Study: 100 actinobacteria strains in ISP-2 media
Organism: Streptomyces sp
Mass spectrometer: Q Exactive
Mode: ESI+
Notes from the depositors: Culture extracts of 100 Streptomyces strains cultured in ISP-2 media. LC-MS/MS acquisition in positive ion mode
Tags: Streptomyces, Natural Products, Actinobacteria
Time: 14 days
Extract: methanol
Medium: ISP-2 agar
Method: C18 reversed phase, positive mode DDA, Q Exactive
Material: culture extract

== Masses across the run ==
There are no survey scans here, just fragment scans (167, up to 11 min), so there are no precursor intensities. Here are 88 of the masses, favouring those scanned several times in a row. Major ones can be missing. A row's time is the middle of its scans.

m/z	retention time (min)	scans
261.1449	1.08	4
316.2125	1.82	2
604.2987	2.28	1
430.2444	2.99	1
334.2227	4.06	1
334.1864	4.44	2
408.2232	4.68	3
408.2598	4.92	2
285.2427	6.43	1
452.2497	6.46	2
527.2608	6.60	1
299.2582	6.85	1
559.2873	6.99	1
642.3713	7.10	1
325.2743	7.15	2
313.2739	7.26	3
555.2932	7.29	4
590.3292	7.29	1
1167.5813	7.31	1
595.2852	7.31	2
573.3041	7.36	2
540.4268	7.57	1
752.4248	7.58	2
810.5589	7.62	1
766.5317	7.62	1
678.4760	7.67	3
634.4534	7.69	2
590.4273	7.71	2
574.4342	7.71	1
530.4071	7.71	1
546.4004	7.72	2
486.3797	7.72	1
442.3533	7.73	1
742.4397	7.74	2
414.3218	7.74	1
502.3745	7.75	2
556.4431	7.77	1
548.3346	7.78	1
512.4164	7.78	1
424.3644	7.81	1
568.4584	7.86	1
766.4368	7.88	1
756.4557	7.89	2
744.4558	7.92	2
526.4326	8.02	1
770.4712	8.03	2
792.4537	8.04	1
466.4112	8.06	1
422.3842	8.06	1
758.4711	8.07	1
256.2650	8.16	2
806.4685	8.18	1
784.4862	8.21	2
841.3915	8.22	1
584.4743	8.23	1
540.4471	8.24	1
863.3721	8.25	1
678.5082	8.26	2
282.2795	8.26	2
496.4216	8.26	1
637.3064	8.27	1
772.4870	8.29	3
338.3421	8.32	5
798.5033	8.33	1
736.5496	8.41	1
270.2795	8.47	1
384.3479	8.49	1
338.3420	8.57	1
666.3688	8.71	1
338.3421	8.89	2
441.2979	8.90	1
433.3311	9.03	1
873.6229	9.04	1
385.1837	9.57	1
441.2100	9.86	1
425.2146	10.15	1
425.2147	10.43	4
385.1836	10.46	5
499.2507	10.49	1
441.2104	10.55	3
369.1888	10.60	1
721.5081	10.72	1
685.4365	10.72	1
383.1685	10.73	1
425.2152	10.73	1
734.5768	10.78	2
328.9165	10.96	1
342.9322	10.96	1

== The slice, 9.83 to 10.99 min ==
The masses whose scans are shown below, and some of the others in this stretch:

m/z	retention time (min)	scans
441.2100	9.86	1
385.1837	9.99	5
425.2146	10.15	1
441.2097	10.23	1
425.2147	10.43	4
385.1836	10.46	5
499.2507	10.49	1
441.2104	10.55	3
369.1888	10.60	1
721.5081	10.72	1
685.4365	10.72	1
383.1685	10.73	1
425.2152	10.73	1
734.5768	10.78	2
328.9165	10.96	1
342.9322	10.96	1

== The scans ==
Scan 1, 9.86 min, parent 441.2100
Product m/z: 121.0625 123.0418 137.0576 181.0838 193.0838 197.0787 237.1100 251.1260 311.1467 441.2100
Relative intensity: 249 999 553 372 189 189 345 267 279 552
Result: Likely formula C20H34O9 ([M+Na]+, ion C20H34NaO9+).
Peaks:
- 441.2100: precursor
- 311.1467: C14H24NaO6+
- 251.1260: C12H20NaO4+
- 237.1100: C11H18NaO4+
- 197.0787: C8H14NaO4+
- 193.0838: C9H14NaO3+
- 181.0838: C8H14NaO3+
- 137.0576: C6H10NaO2+
- 121.0625: C6H10NaO+

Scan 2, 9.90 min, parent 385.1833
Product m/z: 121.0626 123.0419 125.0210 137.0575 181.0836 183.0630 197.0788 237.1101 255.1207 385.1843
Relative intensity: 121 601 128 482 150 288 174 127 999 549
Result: Ion formula probably C17H30NaO8+.
Peaks:
- 385.1843: precursor
- 255.1207: C11H20NaO5+
- 237.1101: C11H18NaO4+
- 197.0788: C8H14NaO4+
- 183.0630: C7H12NaO4+
- 181.0836: C8H14NaO3+
- 137.0575: C6H10NaO2+
- 125.0210: C4H6NaO3+
- 121.0626: C6H10NaO+

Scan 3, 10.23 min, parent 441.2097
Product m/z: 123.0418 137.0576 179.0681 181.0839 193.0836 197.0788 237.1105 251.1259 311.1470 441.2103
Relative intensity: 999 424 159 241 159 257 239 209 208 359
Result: Likely formula C20H34O9 ([M+Na]+, ion C20H34NaO9+).
Peaks:
- 441.2103: precursor
- 311.1470: C14H24NaO6+
- 251.1259: C12H20NaO4+
- 237.1105: C11H18NaO4+
- 197.0788: C8H14NaO4+
- 193.0836: C9H14NaO3+
- 181.0839: C8H14NaO3+
- 179.0681: C8H12NaO3+
- 137.0576: C6H10NaO2+

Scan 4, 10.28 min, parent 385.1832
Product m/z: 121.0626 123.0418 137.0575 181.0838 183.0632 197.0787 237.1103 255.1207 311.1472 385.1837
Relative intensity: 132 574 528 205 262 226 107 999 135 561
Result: Ion formula probably C17H30NaO8+.
Peaks:
- 385.1837: precursor
- 311.1472: C14H24NaO6+ (loss of C3H6O2)
- 255.1207: C11H20NaO5+
- 237.1103: C11H18NaO4+
- 197.0787: C8H14NaO4+
- 183.0632: C7H12NaO4+
- 181.0838: C8H14NaO3+
- 137.0575: C6H10NaO2+
- 121.0626: C6H10NaO+

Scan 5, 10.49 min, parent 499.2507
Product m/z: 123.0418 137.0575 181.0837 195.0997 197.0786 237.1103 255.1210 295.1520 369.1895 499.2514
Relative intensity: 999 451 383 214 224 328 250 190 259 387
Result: Ranked ion formulas (unconfirmed): C23H40NaO10+, score 0.28.

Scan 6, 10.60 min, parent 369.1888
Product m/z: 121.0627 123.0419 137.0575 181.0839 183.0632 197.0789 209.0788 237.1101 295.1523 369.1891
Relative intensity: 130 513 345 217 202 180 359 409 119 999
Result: Likely formula C17H30O7 ([M+Na]+, ion C17H30NaO7+).
Peaks:
- 369.1891: precursor
- 295.1523: C14H24NaO5+ (loss of C3H6O2)
- 237.1101: C11H18NaO4+
- 209.0788: C9H14NaO4+
- 197.0789: C8H14NaO4+
- 183.0632: C7H12NaO4+
- 181.0839: C8H14NaO3+
- 137.0575: C6H10NaO2+
- 121.0627: C6H10NaO+

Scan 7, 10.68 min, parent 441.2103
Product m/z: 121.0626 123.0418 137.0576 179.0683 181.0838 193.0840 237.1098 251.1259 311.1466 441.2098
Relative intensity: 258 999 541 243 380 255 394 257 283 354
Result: Likely formula C20H34O9 ([M+Na]+, ion C20H34NaO9+).
Peaks:
- 441.2098: precursor
- 311.1466: C14H24NaO6+
- 251.1259: C12H20NaO4+
- 237.1098: C11H18NaO4+
- 193.0840: C9H14NaO3+
- 181.0838: C8H14NaO3+
- 179.0683: C8H12NaO3+
- 137.0576: C6H10NaO2+
- 121.0626: C6H10NaO+

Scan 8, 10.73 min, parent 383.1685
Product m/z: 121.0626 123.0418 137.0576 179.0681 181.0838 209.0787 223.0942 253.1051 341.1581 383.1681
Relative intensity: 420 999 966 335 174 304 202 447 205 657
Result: Likely formula C17H28O8 ([M+Na]+, ion C17H28NaO8+).
Peaks:
- 383.1681: precursor
- 341.1581: C15H26NaO7+ (loss of C2H2O)
- 253.1051: C11H18NaO5+
- 223.0942: C10H16NaO4+
- 209.0787: C9H14NaO4+
- 181.0838: C8H14NaO3+
- 179.0681: C8H12NaO3+
- 137.0576: C6H10NaO2+
- 121.0626: C6H10NaO+

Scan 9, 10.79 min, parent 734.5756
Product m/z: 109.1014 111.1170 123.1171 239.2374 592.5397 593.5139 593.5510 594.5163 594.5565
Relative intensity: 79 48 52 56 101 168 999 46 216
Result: Low-mass fragments fit 123.1171 C9H15+, 109.1014 C8H13+. Ranked ion formulas (unconfirmed): C40H80NO10+, score 0.49; C47H76NO5+, score 0.10.

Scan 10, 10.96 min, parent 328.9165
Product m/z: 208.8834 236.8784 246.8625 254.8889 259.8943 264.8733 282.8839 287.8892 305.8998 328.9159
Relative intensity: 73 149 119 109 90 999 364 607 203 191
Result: Reads as inorganic or metal-containing ion.

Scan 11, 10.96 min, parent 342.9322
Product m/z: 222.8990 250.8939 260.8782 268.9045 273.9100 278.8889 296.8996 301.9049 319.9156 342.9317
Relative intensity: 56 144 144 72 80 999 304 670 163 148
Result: Reads as inorganic or metal-containing ion.

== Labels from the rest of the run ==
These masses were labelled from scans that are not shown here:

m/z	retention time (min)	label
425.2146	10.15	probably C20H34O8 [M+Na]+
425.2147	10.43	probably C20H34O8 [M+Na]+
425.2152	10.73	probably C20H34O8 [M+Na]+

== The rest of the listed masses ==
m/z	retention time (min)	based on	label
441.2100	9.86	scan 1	probably C20H34O9 [M+Na]+
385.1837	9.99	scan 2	tentatively C17H30NaO8+
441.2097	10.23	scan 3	probably C20H34O9 [M+Na]+
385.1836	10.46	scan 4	tentatively C17H30NaO8+
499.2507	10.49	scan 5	unknown
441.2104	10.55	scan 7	probably C20H34O9 [M+Na]+
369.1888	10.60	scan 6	probably C17H30O7 [M+Na]+
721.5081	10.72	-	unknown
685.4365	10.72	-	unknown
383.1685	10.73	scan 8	probably C17H28O8 [M+Na]+
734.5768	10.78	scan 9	unknown
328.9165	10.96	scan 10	probably an inorganic or metal-containing ion
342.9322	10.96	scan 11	probably an inorganic or metal-containing ion